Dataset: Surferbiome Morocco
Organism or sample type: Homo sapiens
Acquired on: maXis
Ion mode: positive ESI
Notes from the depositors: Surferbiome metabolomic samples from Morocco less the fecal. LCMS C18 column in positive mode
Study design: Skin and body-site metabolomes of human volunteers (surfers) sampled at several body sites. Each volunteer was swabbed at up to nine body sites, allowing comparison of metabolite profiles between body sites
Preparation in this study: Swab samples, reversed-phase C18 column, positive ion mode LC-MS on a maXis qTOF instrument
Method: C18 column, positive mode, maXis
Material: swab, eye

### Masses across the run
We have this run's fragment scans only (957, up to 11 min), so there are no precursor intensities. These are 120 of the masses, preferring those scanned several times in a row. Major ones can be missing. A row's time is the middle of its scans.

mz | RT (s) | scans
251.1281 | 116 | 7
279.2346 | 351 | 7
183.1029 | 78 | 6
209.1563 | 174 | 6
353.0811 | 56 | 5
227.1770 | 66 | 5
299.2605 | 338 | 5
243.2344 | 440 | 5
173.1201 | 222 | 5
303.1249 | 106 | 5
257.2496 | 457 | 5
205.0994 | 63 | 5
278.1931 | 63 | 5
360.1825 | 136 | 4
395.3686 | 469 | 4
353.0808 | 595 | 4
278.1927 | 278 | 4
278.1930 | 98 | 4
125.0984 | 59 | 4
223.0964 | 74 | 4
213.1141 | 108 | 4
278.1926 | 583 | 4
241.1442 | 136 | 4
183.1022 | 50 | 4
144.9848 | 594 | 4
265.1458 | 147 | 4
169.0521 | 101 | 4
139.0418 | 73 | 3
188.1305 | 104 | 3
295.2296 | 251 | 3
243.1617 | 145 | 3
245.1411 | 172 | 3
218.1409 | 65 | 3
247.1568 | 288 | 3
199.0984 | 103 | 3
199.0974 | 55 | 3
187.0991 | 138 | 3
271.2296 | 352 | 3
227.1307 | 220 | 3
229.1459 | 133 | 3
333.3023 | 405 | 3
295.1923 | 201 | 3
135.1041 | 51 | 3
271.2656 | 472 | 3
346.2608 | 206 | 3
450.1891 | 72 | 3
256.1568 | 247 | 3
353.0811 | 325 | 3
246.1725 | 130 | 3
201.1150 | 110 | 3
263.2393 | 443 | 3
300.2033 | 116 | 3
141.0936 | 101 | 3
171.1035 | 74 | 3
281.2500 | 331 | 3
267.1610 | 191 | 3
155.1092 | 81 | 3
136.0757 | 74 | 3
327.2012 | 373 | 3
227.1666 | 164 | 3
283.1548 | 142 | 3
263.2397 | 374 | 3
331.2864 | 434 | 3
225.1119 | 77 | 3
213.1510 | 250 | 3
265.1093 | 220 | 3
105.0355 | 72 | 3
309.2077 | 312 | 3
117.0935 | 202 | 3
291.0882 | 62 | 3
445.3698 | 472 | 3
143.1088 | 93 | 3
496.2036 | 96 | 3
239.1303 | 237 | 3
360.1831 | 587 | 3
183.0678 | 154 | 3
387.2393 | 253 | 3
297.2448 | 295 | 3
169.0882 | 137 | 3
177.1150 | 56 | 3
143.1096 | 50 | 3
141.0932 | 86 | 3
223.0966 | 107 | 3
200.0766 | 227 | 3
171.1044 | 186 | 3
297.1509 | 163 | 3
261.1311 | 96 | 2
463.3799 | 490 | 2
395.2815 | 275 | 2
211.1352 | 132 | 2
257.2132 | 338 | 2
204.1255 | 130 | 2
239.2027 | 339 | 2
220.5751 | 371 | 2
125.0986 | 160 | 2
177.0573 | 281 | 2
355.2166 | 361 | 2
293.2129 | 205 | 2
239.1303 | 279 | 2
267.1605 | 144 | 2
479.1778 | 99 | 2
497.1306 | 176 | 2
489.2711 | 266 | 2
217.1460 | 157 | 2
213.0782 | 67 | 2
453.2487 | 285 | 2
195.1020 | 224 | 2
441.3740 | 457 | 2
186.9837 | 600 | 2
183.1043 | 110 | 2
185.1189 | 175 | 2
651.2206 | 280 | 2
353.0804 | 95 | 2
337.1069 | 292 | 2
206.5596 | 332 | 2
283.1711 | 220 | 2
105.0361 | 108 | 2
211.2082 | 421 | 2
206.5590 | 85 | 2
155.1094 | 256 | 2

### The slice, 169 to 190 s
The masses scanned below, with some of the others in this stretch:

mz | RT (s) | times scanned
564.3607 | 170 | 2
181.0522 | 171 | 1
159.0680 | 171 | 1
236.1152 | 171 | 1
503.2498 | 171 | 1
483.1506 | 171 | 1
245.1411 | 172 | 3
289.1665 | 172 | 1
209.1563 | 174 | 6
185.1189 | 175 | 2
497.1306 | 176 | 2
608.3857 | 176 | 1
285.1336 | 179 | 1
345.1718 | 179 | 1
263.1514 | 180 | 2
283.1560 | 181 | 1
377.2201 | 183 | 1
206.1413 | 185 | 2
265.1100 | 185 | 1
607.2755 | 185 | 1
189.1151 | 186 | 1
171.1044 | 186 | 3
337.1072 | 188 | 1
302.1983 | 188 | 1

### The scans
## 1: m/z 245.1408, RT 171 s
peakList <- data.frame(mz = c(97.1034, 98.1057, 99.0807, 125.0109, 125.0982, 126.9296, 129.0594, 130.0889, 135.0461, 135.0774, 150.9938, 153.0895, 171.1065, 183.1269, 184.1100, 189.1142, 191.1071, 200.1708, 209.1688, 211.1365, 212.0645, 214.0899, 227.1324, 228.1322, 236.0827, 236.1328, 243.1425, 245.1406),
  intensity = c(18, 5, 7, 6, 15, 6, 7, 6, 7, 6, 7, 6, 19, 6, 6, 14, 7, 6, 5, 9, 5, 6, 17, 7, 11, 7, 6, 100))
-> Tentative composition C12H21O5+. A better scan would help confirm this.

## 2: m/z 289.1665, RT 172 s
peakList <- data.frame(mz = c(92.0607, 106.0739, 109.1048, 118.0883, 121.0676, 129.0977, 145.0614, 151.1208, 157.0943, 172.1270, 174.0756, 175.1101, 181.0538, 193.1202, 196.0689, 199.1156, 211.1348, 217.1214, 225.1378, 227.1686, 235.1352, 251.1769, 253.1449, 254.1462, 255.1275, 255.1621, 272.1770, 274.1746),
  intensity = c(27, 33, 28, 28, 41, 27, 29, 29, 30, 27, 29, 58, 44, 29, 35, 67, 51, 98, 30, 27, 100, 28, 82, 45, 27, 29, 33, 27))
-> Losses from the precursor: 2 H2O to 253.1449, 3 H2O to 235.1352. Small ions: 118.0883 C5H12NO2+.

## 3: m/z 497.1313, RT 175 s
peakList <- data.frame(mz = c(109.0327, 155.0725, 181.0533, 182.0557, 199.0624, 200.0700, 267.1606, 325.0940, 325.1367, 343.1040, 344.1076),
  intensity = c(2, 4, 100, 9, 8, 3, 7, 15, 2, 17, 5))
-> Composition C22H25O13+; not identified further. A better scan would help confirm this. Much of the strong signal is not assigned to this ion.

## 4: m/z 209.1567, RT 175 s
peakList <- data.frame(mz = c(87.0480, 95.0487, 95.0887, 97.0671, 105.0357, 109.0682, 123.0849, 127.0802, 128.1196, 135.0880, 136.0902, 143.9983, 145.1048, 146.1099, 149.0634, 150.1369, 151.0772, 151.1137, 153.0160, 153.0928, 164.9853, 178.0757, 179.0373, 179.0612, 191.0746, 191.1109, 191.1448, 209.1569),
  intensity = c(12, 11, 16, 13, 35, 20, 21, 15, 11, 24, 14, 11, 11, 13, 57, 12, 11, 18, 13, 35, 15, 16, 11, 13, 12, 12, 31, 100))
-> Tentative composition C13H21O2+. A better scan would help confirm this.

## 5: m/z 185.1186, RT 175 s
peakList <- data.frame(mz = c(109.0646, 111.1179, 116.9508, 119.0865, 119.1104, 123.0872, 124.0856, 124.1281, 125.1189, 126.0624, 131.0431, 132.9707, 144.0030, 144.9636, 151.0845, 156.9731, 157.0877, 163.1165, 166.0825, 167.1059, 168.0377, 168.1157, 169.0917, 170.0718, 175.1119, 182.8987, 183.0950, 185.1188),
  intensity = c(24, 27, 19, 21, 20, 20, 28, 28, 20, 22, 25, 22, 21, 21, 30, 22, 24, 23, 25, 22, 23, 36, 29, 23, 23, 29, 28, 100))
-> Tentative composition C10H17O3+. Much of the strong signal is not assigned to this ion.

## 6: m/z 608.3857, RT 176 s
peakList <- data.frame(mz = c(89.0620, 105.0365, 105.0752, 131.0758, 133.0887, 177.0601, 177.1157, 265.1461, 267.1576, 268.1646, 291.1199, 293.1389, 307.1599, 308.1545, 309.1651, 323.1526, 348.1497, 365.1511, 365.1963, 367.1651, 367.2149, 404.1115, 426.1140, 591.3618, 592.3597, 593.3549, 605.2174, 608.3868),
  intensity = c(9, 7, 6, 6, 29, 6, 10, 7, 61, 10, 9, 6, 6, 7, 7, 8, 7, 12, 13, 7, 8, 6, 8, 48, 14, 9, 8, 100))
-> Tentative composition C26H58NO14+. A better scan would help confirm this.

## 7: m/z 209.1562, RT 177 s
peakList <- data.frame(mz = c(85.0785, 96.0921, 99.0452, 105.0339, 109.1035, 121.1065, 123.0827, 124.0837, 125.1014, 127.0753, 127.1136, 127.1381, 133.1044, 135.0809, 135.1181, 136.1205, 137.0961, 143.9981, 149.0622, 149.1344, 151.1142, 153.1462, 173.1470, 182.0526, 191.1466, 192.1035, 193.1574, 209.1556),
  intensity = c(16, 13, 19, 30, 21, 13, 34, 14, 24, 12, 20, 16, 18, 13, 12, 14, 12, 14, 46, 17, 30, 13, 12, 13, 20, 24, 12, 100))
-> Tentative composition C13H21O2+.

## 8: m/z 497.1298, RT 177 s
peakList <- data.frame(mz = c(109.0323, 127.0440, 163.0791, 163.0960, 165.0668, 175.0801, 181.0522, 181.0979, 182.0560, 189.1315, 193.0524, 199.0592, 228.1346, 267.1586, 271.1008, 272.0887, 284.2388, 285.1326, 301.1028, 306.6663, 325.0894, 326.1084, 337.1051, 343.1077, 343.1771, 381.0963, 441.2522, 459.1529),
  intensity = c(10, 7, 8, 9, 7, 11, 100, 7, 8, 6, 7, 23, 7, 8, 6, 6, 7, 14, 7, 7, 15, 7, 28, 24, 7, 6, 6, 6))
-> [M+H]+ of C22H24O13; a weak lead is COc1cc(C(=O)OCC2OC(Oc3cc(C(=O)O)ccc3O)C(O)C(O)C2O)cc(OC)c1O or something close to it. A better scan would help confirm this. Estimated probability 0.52.
Peaks: m/z 181.0522 C9H9O4+ | m/z 193.0524 C10H9O4+ | m/z 271.1008 C16H15O4+ | m/z 343.1077 C15H19O9+ | m/z 381.0963 C21H17O7+

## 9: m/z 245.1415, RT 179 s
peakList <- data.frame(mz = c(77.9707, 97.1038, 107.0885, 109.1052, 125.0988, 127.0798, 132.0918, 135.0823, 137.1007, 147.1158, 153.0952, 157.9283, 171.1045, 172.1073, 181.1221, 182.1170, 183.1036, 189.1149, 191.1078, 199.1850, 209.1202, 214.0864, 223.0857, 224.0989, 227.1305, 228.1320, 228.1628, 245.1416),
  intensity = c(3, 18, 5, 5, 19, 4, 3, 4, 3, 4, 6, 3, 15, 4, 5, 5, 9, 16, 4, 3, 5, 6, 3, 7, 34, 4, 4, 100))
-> Tentative composition C12H21O5+. Estimated probability 0.58.
Peaks: m/z 125.0988 C8H13O+ | m/z 135.0823 C9H11O+ | m/z 171.1045 C9H15O3+ | m/z 181.1221 C11H17O2+ | m/z 183.1036 C10H15O3+ | m/z 189.1149 C9H17O4+ | m/z 191.1078 C12H15O2+ | m/z 209.1202 C12H17O3+ | m/z 227.1305 C12H19O4+ | m/z 245.1416 C12H21O5+ (precursor)

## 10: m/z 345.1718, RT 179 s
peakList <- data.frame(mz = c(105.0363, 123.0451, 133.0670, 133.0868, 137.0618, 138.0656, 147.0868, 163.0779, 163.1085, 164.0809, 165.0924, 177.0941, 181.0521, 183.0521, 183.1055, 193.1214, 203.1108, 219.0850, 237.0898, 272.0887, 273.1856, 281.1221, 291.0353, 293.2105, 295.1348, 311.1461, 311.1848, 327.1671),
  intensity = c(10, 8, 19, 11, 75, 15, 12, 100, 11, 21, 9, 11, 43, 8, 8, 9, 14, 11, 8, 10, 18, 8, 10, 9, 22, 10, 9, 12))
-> Composition C20H25O5+; not identified further. Estimated probability 1.00.
Peaks: m/z 123.0451 C7H7O2+ | m/z 133.0670 C9H9O+ | m/z 137.0618 C8H9O2+ | m/z 163.0779 C10H11O2+ | m/z 165.0924 C10H13O2+ | m/z 177.0941 C11H13O2+ | m/z 181.0521 C9H9O4+ | m/z 273.1856 C18H25O2+ | m/z 281.1221 C18H17O3+ | m/z 295.1348 C19H19O3+
Chance of each structure for C20H26O6 [M+H-H2O]+: Secoisolariciresinol, COc1cc(CC(CO)C(CO)Cc2ccc(O)c(OC)c2)ccc1O: 0.21 | other: 0.79

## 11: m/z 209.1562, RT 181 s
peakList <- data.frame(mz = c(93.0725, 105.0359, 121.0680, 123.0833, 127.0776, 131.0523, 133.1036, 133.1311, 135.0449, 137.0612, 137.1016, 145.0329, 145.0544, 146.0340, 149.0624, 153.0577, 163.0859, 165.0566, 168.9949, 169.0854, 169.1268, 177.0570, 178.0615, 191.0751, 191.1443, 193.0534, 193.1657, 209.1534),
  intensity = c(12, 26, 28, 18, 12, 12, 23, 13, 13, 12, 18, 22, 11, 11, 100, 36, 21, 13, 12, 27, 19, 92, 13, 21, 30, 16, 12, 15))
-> Composition C13H21O2+; not identified further. A better scan would help confirm this.

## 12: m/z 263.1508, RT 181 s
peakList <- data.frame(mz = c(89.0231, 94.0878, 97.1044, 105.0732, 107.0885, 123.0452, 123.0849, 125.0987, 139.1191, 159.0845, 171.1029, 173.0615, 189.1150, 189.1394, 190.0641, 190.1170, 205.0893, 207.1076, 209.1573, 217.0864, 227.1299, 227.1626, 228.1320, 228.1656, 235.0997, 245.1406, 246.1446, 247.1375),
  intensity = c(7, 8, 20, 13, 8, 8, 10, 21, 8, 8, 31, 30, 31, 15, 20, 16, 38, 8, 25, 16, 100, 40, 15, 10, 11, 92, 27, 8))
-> Tentative composition C12H23O6+. Another ion of the same compound would help confirm this.

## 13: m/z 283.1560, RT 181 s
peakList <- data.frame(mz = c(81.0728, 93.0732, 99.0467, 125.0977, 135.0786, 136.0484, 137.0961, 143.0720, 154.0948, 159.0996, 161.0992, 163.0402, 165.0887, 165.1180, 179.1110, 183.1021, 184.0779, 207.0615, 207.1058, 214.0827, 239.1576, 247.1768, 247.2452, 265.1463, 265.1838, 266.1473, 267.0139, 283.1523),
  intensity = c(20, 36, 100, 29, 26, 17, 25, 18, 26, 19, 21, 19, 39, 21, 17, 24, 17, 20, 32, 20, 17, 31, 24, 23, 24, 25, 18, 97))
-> Losses from the precursor: H2O to 265.1463, C6H10O4 to 137.0961.

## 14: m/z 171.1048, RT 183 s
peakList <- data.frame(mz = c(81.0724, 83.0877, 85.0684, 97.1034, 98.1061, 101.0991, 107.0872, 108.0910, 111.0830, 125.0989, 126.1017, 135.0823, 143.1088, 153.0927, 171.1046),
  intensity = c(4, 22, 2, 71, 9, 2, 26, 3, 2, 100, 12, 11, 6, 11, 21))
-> Losses from the precursor: CH2O2 to 125.0989, C2H2O3 to 97.1034. Small ions: 107.0872 C8H11+, 97.1034 C7H13+, 83.0877 C6H11+.

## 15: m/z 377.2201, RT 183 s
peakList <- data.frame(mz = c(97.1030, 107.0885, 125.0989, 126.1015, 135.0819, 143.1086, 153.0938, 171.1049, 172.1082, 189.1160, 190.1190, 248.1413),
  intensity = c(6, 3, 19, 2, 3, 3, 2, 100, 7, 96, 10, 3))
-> Composition C18H33O8+; not identified further. A better scan would help confirm this. Much of the strong signal is not assigned to this ion.

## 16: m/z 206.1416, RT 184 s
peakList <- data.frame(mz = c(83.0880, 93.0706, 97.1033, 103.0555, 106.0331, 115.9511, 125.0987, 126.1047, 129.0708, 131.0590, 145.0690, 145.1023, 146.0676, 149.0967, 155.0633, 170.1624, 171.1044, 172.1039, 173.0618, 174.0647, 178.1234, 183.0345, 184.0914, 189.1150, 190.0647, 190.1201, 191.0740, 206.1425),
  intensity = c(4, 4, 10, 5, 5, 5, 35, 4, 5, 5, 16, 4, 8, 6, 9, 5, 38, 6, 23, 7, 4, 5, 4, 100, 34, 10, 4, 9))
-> [M+NH4]+ of C9H16O4, probably Azelaic acid, O=C(O)CCCCCCCC(=O)O. Estimated probability 0.81. Class: Fatty Acyls.
Peaks: m/z 93.0706 C7H9+ | m/z 97.1033 C7H13+ | m/z 103.0555 C8H7+ | m/z 125.0987 C8H13O+ | m/z 171.1044 C9H15O3+ | m/z 189.1150 C9H17O4+ | m/z 206.1425 C9H20NO4+ (precursor)
Chance of each structure for C9H16O4 [M+NH4]+: Azelaic acid, O=C(O)CCCCCCCC(=O)O: 0.81 | other: 0.19

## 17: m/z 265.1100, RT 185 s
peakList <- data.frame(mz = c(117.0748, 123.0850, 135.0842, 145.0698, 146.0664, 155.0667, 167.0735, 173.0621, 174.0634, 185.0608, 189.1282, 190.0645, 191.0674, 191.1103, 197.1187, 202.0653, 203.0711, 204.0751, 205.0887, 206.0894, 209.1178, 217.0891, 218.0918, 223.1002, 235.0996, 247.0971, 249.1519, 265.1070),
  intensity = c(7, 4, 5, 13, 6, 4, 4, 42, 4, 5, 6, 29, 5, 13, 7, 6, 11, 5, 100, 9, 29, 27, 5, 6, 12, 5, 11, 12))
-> Composition C14H17O5+; not identified further. Estimated probability 1.00.
Peaks: m/z 167.0735 C9H11O3+ | m/z 173.0621 C11H9O2+ | m/z 185.0608 C12H9O2+ | m/z 191.1103 C12H15O2+ | m/z 203.0711 C12H11O3+ | m/z 205.0887 C12H13O3+ | m/z 209.1178 C12H17O3+ | m/z 217.0891 C13H13O3+ | m/z 223.1002 C12H15O4+ | m/z 235.0996 C13H15O4+ | m/z 247.0971 C14H15O4+ | m/z 265.1070 C14H17O5+ (precursor)

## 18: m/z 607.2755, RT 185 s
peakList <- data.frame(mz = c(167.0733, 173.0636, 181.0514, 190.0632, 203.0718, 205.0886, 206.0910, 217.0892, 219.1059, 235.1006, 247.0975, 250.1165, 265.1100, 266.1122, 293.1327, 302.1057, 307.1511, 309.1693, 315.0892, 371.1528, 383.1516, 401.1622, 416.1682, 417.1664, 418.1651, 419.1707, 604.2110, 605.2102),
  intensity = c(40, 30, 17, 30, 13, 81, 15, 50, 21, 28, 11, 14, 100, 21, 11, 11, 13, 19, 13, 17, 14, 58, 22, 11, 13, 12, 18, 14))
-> Likely formula C31H42O12 ([M+H]+, ion C31H43O12+). Estimated probability 0.75.
Peaks: m/z 167.0733 C9H11O3+ | m/z 181.0514 C9H9O4+ | m/z 203.0718 C12H11O3+ | m/z 205.0886 C12H13O3+ | m/z 217.0892 C13H13O3+ | m/z 235.1006 C13H15O4+ | m/z 247.0975 C14H15O4+ | m/z 265.1100 C14H17O5+ | m/z 293.1327 C23H17+ | m/z 307.1511 C24H19+ | m/z 315.0892 C17H15O6+ | m/z 371.1528 C21H23O6+ | m/z 383.1516 C22H23O6+ | m/z 401.1622 C22H25O7+ | m/z 419.1707 C22H27O8+

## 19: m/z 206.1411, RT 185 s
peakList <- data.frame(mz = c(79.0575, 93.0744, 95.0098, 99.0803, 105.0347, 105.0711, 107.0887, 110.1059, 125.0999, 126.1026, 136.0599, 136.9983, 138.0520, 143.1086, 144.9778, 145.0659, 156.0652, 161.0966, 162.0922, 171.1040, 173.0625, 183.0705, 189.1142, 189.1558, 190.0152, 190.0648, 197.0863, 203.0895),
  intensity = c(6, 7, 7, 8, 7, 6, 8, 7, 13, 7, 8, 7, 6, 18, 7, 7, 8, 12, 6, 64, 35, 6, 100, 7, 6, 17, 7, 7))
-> Tentative composition C9H20NO4+. Estimated probability 0.84.
Peaks: m/z 99.0803 C6H11O+ | m/z 105.0347 C7H5O+ | m/z 105.0711 C8H9+ | m/z 136.0599 C4H10NO4+ | m/z 143.1086 C8H15O2+ | m/z 171.1040 C9H15O3+ | m/z 189.1142 C9H17O4+

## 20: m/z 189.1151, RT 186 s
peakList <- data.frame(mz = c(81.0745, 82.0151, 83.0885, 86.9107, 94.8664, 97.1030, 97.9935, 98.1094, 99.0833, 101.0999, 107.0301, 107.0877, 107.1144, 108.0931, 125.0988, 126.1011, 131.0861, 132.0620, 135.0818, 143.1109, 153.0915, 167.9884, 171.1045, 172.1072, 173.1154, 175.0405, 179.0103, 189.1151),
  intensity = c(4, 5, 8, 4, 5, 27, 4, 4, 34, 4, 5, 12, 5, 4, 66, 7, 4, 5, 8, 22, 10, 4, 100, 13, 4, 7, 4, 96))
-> Comes out with scan 16, and together they fit one molecule, C9H16O4, as [M+NH4]+ there and [M+H]+ here. So this ion is probably C9H17O4+.
Peaks: m/z 97.1030 C7H13+ | m/z 107.0877 C8H11+ | m/z 125.0988 C8H13O+ | m/z 135.0818 C9H11O+ | m/z 153.0915 C9H13O2+ | m/z 171.1045 C9H15O3+ | m/z 189.1151 C9H17O4+ (precursor)
Chance of each structure for C9H16O4 [M+H]+: Azelaic acid, O=C(O)CCCCCCCC(=O)O: 0.36 | other: 0.64

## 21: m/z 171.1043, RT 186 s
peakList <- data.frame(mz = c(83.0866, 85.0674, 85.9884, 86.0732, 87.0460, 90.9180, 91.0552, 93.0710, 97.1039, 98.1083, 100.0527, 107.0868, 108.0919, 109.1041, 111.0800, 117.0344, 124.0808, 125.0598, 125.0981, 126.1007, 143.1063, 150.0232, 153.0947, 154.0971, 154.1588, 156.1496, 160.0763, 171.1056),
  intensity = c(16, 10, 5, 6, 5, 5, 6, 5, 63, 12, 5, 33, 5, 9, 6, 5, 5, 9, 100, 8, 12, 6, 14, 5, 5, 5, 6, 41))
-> Comes out with scan 16, and together they fit one molecule, C9H16O4, as [M+NH4]+ there and [M+H-H2O]+ here. So this ion is probably C9H15O3+.
Peaks: m/z 83.0866 C6H11+ | m/z 87.0460 C4H7O2+ | m/z 91.0552 C7H7+ | m/z 93.0710 C7H9+ | m/z 107.0868 C8H11+ | m/z 111.0800 C7H11O+ | m/z 125.0598 C7H9O2+ | m/z 125.0981 C8H13O+ | m/z 143.1063 C8H15O2+

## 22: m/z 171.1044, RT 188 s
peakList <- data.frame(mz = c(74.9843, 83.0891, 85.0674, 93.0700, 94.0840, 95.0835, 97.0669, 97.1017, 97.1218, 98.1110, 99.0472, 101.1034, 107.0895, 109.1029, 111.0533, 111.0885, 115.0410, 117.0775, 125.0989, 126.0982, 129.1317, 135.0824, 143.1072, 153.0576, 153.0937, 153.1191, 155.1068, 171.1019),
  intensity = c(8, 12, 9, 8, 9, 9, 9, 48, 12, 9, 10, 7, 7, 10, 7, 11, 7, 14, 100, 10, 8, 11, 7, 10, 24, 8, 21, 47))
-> Elutes with scan 16, and together they fit one molecule, C9H16O4, as [M+NH4]+ there and [M+H-H2O]+ here. The ion is then C9H15O3+.

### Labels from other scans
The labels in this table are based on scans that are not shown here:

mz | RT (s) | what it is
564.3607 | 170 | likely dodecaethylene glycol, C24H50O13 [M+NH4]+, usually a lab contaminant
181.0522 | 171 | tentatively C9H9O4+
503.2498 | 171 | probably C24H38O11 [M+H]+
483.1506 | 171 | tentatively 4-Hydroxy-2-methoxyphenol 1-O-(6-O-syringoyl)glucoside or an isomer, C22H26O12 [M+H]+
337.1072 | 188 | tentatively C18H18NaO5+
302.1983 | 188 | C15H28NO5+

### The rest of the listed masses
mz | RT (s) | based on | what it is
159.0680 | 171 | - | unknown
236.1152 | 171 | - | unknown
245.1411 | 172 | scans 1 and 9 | tentatively C12H21O5+
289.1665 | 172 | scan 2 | unknown
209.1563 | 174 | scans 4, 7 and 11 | tentatively C13H21O2+
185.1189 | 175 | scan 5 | tentatively C10H17O3+ (the spectrum may be mixed)
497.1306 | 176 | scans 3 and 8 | tentatively COc1cc(C(=O)OCC2OC(Oc3cc(C(=O)O)ccc3O)C(O)C(O)C2O)cc(OC)c1O or an isomer, C22H24O13 [M+H]+
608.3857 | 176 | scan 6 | tentatively C26H58NO14+
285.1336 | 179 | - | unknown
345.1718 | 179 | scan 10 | C20H25O5+
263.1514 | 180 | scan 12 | tentatively C12H23O6+
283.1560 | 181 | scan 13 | unknown
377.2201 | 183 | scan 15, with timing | probably [2M+H]+ of the molecule that gives 206.1413 (likely Azelaic acid)
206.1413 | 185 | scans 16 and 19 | likely Azelaic acid, C9H16O4 [M+NH4]+
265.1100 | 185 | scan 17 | C14H17O5+
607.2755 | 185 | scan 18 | probably C31H42O12 [M+H]+
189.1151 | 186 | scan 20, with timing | probably [M+H]+ of the molecule that gives 206.1413 (likely Azelaic acid)
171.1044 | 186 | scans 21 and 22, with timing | probably [M+H-H2O]+ of the molecule that gives 206.1413 (likely Azelaic acid)

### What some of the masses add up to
- At 185 s, 4 masses probably come from one molecule, likely Azelaic acid (C9H16O4): 206.1413 [M+NH4]+, 189.1151 [M+H]+, 171.1044 [M+H-H2O]+ and 377.2201 [2M+H]+.